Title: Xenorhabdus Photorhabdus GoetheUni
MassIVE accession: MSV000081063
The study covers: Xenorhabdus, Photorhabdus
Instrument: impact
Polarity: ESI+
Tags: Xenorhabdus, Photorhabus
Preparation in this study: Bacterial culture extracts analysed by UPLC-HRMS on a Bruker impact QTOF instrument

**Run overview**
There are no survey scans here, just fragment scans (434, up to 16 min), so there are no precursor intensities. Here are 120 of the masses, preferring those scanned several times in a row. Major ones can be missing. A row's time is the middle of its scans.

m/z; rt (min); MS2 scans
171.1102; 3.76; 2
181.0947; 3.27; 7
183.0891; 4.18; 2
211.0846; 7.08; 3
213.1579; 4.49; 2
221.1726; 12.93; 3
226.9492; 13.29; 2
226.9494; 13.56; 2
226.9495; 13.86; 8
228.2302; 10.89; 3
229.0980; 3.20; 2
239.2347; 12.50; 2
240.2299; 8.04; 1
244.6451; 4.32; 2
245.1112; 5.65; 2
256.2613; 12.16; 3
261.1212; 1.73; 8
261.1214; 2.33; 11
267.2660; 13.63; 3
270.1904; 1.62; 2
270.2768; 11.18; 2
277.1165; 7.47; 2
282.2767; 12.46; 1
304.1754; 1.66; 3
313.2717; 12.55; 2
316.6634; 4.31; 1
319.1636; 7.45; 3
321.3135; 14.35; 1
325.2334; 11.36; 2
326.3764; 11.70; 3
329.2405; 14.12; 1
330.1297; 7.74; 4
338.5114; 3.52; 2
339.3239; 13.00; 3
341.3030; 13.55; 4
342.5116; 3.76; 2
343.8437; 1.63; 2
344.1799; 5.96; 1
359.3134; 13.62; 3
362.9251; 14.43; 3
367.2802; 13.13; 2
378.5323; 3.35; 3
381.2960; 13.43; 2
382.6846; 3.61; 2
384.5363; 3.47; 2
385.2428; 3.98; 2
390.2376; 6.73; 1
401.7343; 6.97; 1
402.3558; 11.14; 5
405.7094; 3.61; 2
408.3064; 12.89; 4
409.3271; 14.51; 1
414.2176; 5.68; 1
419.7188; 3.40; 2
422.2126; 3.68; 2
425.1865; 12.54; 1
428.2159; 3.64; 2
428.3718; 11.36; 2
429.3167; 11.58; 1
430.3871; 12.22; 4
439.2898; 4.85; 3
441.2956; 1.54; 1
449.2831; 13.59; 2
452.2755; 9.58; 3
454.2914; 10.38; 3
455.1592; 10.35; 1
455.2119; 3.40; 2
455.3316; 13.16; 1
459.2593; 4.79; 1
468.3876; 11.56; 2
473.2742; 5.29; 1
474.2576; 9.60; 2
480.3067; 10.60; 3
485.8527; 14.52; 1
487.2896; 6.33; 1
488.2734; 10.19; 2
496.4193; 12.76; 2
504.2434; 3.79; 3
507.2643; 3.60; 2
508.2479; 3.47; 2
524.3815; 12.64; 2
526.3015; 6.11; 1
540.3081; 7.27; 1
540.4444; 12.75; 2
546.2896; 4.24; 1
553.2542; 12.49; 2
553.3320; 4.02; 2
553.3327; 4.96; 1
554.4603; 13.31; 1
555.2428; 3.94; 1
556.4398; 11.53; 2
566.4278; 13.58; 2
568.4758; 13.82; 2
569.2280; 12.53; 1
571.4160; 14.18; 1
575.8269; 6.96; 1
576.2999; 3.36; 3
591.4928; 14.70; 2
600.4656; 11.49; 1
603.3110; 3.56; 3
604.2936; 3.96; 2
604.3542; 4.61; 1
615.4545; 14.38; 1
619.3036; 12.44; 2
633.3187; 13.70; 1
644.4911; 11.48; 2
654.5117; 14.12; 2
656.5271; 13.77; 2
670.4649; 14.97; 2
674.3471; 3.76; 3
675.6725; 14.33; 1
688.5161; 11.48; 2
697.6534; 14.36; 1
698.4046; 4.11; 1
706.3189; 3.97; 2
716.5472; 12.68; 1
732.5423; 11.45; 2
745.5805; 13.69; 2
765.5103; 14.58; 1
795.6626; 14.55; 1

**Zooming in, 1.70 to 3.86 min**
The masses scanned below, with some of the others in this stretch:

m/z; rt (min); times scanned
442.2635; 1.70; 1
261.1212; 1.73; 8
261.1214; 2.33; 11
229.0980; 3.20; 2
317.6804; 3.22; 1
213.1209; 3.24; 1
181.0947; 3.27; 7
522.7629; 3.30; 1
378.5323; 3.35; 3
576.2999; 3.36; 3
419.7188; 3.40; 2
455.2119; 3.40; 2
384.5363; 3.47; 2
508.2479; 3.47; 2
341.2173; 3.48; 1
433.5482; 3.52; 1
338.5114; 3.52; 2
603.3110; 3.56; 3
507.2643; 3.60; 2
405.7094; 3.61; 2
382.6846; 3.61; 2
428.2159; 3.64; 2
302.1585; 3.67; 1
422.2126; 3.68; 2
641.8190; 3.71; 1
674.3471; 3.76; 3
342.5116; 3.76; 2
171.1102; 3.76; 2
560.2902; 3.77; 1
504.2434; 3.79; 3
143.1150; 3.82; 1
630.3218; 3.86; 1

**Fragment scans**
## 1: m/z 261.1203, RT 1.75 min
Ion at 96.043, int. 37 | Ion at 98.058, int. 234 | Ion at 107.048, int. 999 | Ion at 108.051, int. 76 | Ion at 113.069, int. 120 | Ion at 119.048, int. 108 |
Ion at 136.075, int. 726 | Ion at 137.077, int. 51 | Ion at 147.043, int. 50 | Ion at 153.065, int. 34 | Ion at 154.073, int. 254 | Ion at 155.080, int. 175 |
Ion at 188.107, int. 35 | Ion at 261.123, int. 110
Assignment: Likely cyclo(tyrosyl-prolyl), O=C1NC(Cc2ccc(O)cc2)C(=O)N2CCCC12 or a close isomer (C14H16N2O3, [M+H]+). Likely class: Carboxylic acids and derivatives.
Peaks:
  261.123: precursor
  155.080: C7H11N2O2+
  147.043: C9H7O2+
  136.075: C8H10NO+
  119.048: C8H7O+
  113.069: C5H9N2O+
  107.048: C7H7O+
  98.058: C5H8NO+

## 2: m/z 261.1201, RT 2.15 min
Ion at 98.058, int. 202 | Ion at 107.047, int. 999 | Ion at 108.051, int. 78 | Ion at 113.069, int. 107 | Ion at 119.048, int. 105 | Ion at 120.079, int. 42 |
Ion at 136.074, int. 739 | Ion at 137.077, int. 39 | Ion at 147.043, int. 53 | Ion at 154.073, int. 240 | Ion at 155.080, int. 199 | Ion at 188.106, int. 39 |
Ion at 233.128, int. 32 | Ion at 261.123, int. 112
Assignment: Likely cyclo(tyrosyl-prolyl), O=C1NC(Cc2ccc(O)cc2)C(=O)N2CCCC12 or a close isomer (C14H16N2O3, [M+H]+). Likely class: Carboxylic acids and derivatives.
Peaks:
  261.123: precursor
  155.080: C7H11N2O2+
  147.043: C9H7O2+
  136.074: C8H10NO+
  120.079: C8H10N+
  119.048: C8H7O+
  113.069: C5H9N2O+
  107.047: C7H7O+
  98.058: C5H8NO+

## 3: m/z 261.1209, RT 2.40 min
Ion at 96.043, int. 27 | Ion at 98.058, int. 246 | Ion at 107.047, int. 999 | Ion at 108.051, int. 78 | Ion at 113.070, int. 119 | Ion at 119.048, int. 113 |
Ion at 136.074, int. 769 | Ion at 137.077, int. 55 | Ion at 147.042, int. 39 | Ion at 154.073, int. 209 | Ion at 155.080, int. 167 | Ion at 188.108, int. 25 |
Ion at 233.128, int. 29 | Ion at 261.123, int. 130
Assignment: cyclo(tyrosyl-prolyl), C14H16N2O3, [M+H]+, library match (level 2). SMILES O=C1C(Cc2ccc(O)cc2)N=C(O)C2CCCN12. (Carboxylic acids and derivatives).
Peaks:
  261.123: precursor
  233.128: C13H17N2O2+
  155.080: C7H11N2O2+
  147.042: C9H7O2+
  136.074: C8H10NO+ tyrosine immonium
  119.048: C8H7O+
  113.070: C5H9N2O+
  107.047: C7H7O+ hydroxybenzyl
  98.058: C5H8NO+

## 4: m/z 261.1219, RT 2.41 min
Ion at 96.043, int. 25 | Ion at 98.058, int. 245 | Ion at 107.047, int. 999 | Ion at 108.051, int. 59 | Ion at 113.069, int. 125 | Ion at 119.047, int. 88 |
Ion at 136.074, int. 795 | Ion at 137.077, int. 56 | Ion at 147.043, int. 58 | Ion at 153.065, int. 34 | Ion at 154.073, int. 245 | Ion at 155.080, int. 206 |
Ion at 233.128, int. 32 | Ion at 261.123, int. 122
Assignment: [M+H]+, C14H16N2O3, C12CCCN1C(=O)C(Cc1ccc(O)cc1)N=C2O, cyclo(tyrosyl-prolyl) [level 2]. Compound class: Carboxylic acids and derivatives.
Peaks:
  261.123: precursor
  233.128: C13H17N2O2+
  155.080: C7H11N2O2+
  153.065: C7H9N2O2+
  147.043: C9H7O2+
  136.074: C8H10NO+ tyrosine immonium
  119.047: C8H7O+
  113.069: C5H9N2O+
  107.047: C7H7O+ hydroxybenzyl
  98.058: C5H8NO+

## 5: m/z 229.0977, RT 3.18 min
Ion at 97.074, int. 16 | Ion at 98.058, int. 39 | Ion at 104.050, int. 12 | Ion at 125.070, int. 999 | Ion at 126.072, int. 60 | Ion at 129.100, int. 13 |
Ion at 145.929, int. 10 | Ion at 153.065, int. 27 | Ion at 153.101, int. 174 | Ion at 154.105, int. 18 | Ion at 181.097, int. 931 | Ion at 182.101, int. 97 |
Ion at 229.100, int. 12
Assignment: Tentatively cyclo(methionylpropyl), CSCCC1NC(=O)C2CCCN2C1=O or a related isomer (C10H16N2O2S, [M+H]+).
Peaks:
  229.100: precursor
  181.097: C9H13N2O2+
  153.101: C8H13N2O+
  125.070: C6H9N2O+

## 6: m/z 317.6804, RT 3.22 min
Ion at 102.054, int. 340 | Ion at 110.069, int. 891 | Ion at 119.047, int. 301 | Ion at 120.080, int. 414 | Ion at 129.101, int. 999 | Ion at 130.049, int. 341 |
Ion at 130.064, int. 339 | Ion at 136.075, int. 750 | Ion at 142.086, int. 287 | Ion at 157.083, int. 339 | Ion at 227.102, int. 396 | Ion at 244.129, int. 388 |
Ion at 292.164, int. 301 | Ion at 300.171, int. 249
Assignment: Fragments with one fitting formula: 102.054 C4H8NO2+. No formula scored well. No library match.

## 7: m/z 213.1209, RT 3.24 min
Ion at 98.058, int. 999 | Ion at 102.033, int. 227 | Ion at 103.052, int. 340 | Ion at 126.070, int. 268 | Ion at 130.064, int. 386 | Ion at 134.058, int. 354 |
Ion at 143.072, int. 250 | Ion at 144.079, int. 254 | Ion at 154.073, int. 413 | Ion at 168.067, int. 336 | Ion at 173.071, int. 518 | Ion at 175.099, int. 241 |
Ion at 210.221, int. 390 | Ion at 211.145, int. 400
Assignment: No formula scored well. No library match.

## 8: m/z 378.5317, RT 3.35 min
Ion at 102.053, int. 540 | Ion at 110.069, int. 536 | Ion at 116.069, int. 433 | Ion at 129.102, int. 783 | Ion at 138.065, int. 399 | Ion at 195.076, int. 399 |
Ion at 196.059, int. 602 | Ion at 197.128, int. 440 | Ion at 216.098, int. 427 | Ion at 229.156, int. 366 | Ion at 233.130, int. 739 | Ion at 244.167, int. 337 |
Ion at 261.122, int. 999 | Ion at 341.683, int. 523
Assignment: Fragments with one fitting formula: 116.069 C5H10NO2+, 102.053 C4H8NO2+. No formula scored well. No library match.

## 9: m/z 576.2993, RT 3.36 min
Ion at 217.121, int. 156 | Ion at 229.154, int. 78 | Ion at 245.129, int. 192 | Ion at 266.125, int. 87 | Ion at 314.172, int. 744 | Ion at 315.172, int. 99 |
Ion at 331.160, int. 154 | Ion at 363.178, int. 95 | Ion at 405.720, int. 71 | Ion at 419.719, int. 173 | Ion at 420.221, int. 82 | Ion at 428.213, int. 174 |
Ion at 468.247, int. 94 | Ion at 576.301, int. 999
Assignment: C28H42N5O8+; most likely C28H41N5O8 as [M+H]+. No structure assigned. This scan alone may not settle the call.
Peaks:
  576.301: precursor
  468.247: C26H34N3O5+
  363.178: C20H27O6+
  217.121: C14H17O2+

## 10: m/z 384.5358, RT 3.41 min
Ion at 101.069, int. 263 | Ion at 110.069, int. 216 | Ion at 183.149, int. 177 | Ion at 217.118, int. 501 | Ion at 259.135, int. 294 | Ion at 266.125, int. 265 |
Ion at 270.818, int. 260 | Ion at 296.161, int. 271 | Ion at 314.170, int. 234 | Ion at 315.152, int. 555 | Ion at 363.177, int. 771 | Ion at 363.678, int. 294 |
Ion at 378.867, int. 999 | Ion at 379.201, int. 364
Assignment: Fragments with one fitting formula: 101.069 C4H9N2O+. No formula scored well. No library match.

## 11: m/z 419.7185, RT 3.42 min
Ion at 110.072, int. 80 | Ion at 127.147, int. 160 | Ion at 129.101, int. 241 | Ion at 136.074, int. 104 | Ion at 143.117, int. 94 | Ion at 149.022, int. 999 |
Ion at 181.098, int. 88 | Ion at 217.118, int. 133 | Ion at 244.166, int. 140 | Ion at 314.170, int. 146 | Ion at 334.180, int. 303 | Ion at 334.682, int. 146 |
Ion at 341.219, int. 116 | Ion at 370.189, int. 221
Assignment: Fragments with one fitting formula: 127.147 C9H19+. No formula scored well. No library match.

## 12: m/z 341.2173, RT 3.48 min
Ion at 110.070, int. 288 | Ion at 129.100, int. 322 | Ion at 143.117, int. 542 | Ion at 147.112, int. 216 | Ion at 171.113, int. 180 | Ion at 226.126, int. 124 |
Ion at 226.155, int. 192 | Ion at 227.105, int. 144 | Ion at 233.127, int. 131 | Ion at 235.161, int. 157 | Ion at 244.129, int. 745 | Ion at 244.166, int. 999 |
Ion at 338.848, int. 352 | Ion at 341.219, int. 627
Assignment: Best ion formula, uncertain: C16H29N4O4+.
Possible structures for C16H28N4O4 [M+H]+ (probability):
  Pro-Lys-Pro, NCCCCC(NC(=O)C1CCCN1)C(=O)N1CCCC1C(=O)O 0.08
  prolylprolyllysine, NCCCCC(NC(=O)C1CCCN1C(=O)C1CCCN1)C(=O)O 0.03
  other 0.89
Peaks:
  341.219: precursor
  235.161: C10H23N2O4+
  233.127: C13H17N2O2+
  147.112: C6H15N2O2+
  143.117: C7H15N2O+
  129.100: C6H13N2O+
  110.070: C5H8N3+

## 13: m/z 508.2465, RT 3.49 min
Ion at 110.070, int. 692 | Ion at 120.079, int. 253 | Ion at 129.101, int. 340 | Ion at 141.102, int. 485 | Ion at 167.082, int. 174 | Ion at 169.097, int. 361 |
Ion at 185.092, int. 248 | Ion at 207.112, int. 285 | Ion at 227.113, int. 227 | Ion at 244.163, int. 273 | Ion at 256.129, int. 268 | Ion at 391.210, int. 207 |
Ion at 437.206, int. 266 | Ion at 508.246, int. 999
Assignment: C22H34N7O7+; most likely C22H33N7O7 as [M+H]+. No structure assigned. Likely class: Polypeptides. This scan alone may not settle the call.
Possible structures for C22H33N7O7 [M+H]+ (probability):
  CCC(C)C(NC(=O)CNC(=O)C1CCC(=O)N1)C(=O)NC(Cc1cnc[nH]1)C(=O)NC(C)C(=O)O (in silico) 0.17
  other 0.83
Peaks:
  508.246: precursor
  437.206: C19H29N6O6+
  391.210: C16H31N4O7+
  244.163: C11H22N3O3+
  207.112: C11H15N2O2+
  169.097: C8H13N2O2+
  167.082: C13H11+
  141.102: C7H13N2O+
  129.101: C6H13N2O+
  120.079: C8H10N+
  110.070: C5H8N3+

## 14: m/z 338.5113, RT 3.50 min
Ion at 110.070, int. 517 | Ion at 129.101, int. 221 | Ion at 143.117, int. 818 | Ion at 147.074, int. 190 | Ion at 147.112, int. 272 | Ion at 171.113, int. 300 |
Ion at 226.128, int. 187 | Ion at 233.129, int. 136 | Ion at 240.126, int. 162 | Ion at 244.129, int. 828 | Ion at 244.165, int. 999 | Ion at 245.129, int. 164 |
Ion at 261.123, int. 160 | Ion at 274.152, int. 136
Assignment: No formula scored well. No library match.

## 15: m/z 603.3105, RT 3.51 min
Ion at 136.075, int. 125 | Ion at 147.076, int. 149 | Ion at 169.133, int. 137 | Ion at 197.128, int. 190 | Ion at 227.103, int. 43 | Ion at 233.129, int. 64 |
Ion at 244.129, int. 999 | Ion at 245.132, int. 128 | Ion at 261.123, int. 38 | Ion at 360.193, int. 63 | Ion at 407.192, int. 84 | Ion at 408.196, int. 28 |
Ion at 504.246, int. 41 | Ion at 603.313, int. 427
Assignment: Likely CC(C)C(N)C(=O)N1CCCC1C(=O)NC(Cc1ccc(O)cc1)C(=O)N1CCCC1C(=O)NC(CCC(N)=O)C(=O)O or a close isomer (C29H42N6O8, [M+H]+). Likely class: Polypeptides.
Peaks:
  603.313: precursor
  504.246: C24H34N5O7+
  360.193: C24H26NO2+
  233.129: C18H17+
  197.128: C10H17N2O2+
  169.133: C9H17N2O+
  147.076: C5H11N2O3+
  136.075: C8H10NO+

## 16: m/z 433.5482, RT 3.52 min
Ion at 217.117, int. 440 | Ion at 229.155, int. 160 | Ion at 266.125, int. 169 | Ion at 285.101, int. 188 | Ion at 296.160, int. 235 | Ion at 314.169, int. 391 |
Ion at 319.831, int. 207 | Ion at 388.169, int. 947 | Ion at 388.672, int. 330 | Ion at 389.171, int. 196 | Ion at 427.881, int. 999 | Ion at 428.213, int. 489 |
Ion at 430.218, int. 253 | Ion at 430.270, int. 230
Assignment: No formula scored well. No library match.

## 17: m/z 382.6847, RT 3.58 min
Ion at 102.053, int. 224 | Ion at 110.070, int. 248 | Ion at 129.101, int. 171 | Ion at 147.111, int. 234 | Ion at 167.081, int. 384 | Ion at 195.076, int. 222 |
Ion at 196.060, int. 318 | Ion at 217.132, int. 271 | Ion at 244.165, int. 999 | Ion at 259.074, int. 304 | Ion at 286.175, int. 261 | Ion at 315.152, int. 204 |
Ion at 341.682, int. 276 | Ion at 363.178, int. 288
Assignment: Fragments with one fitting formula: 102.053 C4H8NO2+. No formula scored well. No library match.

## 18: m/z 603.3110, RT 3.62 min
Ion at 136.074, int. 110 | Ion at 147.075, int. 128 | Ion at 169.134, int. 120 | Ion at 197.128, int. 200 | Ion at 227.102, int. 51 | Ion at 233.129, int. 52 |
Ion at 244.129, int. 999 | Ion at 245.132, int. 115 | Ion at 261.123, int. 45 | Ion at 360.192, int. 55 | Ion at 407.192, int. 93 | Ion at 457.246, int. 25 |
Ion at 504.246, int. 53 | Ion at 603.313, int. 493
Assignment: Likely CC(C)C(N)C(=O)N1CCCC1C(=O)NC(Cc1ccc(O)cc1)C(=O)N1CCCC1C(=O)NC(CCC(N)=O)C(=O)O or a close isomer (C29H42N6O8, [M+H]+). Likely class: Polypeptides.
Peaks:
  603.313: precursor
  504.246: C24H34N5O7+
  197.128: C10H17N2O2+
  169.134: C9H17N2O+
  147.075: C5H11N2O3+
  136.074: C8H10NO+

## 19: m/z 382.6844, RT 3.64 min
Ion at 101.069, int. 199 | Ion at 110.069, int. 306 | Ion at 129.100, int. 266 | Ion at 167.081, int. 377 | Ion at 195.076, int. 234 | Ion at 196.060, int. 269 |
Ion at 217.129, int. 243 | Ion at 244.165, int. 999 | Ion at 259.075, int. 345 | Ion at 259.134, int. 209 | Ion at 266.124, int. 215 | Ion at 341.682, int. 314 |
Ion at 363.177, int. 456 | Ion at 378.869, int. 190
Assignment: Fragments with one fitting formula: 101.069 C4H9N2O+. No formula scored well. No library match.

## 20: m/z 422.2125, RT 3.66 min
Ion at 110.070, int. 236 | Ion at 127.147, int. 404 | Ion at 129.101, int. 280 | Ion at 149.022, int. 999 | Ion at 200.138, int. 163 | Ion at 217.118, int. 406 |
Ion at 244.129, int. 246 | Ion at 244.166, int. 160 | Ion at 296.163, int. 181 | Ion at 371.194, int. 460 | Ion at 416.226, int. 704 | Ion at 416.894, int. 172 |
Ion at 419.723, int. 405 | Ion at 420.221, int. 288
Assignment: Fragments with one fitting formula: 127.147 C9H19+. No formula scored well. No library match.

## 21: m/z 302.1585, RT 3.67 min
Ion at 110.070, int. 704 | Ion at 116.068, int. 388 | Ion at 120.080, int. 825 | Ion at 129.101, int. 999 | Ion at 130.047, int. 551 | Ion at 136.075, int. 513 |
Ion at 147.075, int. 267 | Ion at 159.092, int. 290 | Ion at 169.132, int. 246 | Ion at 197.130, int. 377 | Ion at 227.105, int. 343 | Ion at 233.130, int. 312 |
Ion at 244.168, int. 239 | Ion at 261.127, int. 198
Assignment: Fragments with one fitting formula: 116.068 C5H10NO2+. No formula scored well. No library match.

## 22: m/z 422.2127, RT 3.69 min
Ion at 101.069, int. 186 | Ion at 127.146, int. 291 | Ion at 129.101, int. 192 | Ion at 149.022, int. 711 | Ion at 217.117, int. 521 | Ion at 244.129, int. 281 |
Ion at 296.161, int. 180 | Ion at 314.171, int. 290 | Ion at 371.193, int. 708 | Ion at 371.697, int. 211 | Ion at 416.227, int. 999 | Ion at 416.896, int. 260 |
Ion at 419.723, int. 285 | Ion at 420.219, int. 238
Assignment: Fragments with one fitting formula: 127.146 C9H19+, 101.069 C4H9N2O+. No formula scored well. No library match.

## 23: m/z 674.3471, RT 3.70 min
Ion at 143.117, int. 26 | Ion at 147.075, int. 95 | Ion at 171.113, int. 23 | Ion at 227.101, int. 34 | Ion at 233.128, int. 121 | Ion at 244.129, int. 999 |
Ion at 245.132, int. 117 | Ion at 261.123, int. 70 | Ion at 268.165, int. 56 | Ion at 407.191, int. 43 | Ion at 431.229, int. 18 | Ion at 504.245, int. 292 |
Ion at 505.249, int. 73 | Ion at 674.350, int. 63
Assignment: Tentatively CC(N)C(=O)NC(C(=O)N1CCCC1C(=O)NC(Cc1ccc(O)cc1)C(=O)N1CCCC1C(=O)NC(CCC(N)=O)C(=O)O)C(C)C or a related isomer (C32H47N7O9, [M+H]+).
Peaks:
  674.350: precursor
  147.075: C5H11N2O3+

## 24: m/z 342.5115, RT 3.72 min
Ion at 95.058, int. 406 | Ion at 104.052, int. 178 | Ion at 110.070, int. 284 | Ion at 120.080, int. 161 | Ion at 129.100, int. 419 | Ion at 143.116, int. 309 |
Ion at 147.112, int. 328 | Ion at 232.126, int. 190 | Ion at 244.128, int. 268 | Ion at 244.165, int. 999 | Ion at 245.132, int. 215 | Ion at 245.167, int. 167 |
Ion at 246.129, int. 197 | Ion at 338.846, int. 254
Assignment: No formula scored well. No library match.

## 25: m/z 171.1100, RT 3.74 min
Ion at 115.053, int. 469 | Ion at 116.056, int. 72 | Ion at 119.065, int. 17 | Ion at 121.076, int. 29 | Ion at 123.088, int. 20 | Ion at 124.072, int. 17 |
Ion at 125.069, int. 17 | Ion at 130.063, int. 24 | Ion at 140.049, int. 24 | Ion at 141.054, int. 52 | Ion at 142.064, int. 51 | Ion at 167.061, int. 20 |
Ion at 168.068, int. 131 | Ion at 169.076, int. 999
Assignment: Best ion formula, uncertain: C8H15N2O2+. Some main peaks are unassigned, so the spectrum may be mixed.

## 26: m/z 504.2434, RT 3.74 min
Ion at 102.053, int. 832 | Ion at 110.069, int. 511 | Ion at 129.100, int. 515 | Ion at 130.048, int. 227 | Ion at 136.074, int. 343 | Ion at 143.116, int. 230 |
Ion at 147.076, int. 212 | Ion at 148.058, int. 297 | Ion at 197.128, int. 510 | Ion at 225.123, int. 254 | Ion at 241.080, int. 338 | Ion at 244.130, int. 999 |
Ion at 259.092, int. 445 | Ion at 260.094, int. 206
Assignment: C24H34N5O7+; most likely C24H33N5O7 as [M+H]+. No structure assigned. Likely class: Polypeptides. This scan alone may not settle the call.
Possible structures for C24H33N5O7 [M+H]+ (probability):
  NC(=O)CCC(NC(=O)C1CCCN1C(=O)C(Cc1ccc(O)cc1)NC(=O)C1CCCN1)C(=O)O (in silico) 0.19
  other 0.81
Peaks:
  241.080: C10H13N2O5+
  197.128: C10H17N2O2+
  148.058: C5H10NO4+
  147.076: C5H11N2O3+
  143.116: C7H15N2O+
  136.074: C8H10NO+
  130.048: C5H8NO3+
  129.100: C6H13N2O+
  110.069: C5H8N3+
  102.053: C4H8NO2+

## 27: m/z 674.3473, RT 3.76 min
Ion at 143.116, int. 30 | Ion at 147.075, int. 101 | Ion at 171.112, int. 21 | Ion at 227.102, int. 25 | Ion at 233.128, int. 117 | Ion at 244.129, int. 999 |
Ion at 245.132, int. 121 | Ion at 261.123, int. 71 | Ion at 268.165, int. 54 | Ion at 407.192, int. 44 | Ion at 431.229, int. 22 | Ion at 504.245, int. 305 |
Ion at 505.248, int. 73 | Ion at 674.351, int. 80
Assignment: Tentatively CC(N)C(=O)NC(C(=O)N1CCCC1C(=O)NC(Cc1ccc(O)cc1)C(=O)N1CCCC1C(=O)NC(CCC(N)=O)C(=O)O)C(C)C or a related isomer (C32H47N7O9, [M+H]+).
Peaks:
  674.351: precursor
  147.075: C5H11N2O3+

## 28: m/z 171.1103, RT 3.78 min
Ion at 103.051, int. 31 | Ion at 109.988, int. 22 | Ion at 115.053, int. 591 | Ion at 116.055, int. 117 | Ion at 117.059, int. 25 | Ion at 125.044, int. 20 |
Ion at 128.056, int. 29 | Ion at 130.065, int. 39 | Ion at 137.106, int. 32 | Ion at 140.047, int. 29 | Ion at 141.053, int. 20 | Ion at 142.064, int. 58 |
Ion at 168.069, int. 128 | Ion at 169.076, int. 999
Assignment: Best ion formula, uncertain: C8H15N2O2+. Some main peaks are unassigned, so the spectrum may be mixed.

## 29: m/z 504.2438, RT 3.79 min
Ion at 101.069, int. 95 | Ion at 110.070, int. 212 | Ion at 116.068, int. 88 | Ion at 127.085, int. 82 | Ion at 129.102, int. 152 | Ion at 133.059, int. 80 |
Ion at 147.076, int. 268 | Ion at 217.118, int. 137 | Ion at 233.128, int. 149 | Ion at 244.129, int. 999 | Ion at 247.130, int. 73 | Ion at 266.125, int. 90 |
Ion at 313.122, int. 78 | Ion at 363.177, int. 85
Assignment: C24H34N5O7+; most likely C24H33N5O7 as [M+H]+. No structure assigned. Likely class: Polypeptides. This scan alone may not settle the call.
Possible structures for C24H33N5O7 [M+H]+ (probability):
  NC(=O)CCC(NC(=O)C1CCCN1C(=O)C(Cc1ccc(O)cc1)NC(=O)C1CCCN1)C(=O)O (in silico) 0.19
  other 0.81
Peaks:
  247.130: C15H19O3+
  147.076: C5H11N2O3+
  133.059: C4H9N2O3+
  129.102: C6H13N2O+
  127.085: C6H11N2O+
  110.070: C5H8N3+
  101.069: C4H9N2O+

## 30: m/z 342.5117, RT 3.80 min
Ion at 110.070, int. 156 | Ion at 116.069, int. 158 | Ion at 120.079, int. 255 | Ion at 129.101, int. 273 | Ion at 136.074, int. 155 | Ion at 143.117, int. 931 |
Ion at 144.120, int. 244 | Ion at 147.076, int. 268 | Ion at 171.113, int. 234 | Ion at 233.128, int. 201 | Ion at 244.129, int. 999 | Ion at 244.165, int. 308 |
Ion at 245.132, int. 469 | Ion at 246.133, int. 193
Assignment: Fragments with one fitting formula: 116.069 C5H10NO2+. No formula scored well. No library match.

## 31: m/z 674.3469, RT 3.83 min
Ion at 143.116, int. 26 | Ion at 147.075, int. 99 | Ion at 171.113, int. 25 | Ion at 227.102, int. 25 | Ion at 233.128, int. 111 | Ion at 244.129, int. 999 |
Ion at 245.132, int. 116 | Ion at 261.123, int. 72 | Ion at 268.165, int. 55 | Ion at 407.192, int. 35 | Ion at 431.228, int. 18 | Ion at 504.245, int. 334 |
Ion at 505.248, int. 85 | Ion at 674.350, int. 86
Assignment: Tentatively CC(N)C(=O)NC(C(=O)N1CCCC1C(=O)NC(Cc1ccc(O)cc1)C(=O)N1CCCC1C(=O)NC(CCC(N)=O)C(=O)O)C(C)C or a related isomer (C32H47N7O9, [M+H]+).
Peaks:
  674.350: precursor
  147.075: C5H11N2O3+

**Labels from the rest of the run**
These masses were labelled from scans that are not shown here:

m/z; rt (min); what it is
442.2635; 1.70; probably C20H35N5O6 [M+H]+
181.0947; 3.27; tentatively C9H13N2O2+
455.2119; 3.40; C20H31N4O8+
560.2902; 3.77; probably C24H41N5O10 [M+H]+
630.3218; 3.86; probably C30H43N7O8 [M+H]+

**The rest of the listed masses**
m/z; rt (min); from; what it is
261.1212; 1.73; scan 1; likely cyclo(tyrosyl-prolyl) or an isomer, C14H16N2O3 [M+H]+
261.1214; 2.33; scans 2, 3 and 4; likely cyclo(tyrosyl-prolyl) or an isomer, C14H16N2O3 [M+H]+
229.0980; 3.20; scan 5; tentatively cyclo(methionylpropyl) or an isomer, C10H16N2O2S [M+H]+
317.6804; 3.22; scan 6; unlabelled
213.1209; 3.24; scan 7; unlabelled
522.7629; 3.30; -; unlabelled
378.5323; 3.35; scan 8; unlabelled
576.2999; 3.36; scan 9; probably C28H41N5O8 [M+H]+
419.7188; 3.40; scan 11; unlabelled
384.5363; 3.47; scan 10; unlabelled
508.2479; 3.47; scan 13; probably C22H33N7O7 [M+H]+
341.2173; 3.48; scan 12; tentatively C16H29N4O4+
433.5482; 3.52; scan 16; unlabelled
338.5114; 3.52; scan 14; unlabelled
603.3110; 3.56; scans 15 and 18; likely CC(C)C(N)C(=O)N1CCCC1C(=O)NC(Cc1ccc(O)cc1)C(=O)N1CCCC1C(=O)NC(CCC(N)=O)C(=O)O or an isomer, C29H42N6O8 [M+H]+
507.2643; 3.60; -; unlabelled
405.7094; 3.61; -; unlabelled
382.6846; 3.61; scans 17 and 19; unlabelled
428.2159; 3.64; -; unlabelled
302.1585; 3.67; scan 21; unlabelled
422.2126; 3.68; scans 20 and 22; unlabelled
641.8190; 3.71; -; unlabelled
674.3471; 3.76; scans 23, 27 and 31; tentatively CC(N)C(=O)NC(C(=O)N1CCCC1C(=O)NC(Cc1ccc(O)cc1)C(=O)N1CCCC1C(=O)NC(CCC(N)=O)C(=O)O)C(C)C or an isomer, C32H47N7O9 [M+H]+
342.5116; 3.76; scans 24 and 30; unlabelled
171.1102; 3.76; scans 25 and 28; tentatively C8H15N2O2+ (the spectrum may be mixed)
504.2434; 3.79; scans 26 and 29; probably C24H33N5O7 [M+H]+
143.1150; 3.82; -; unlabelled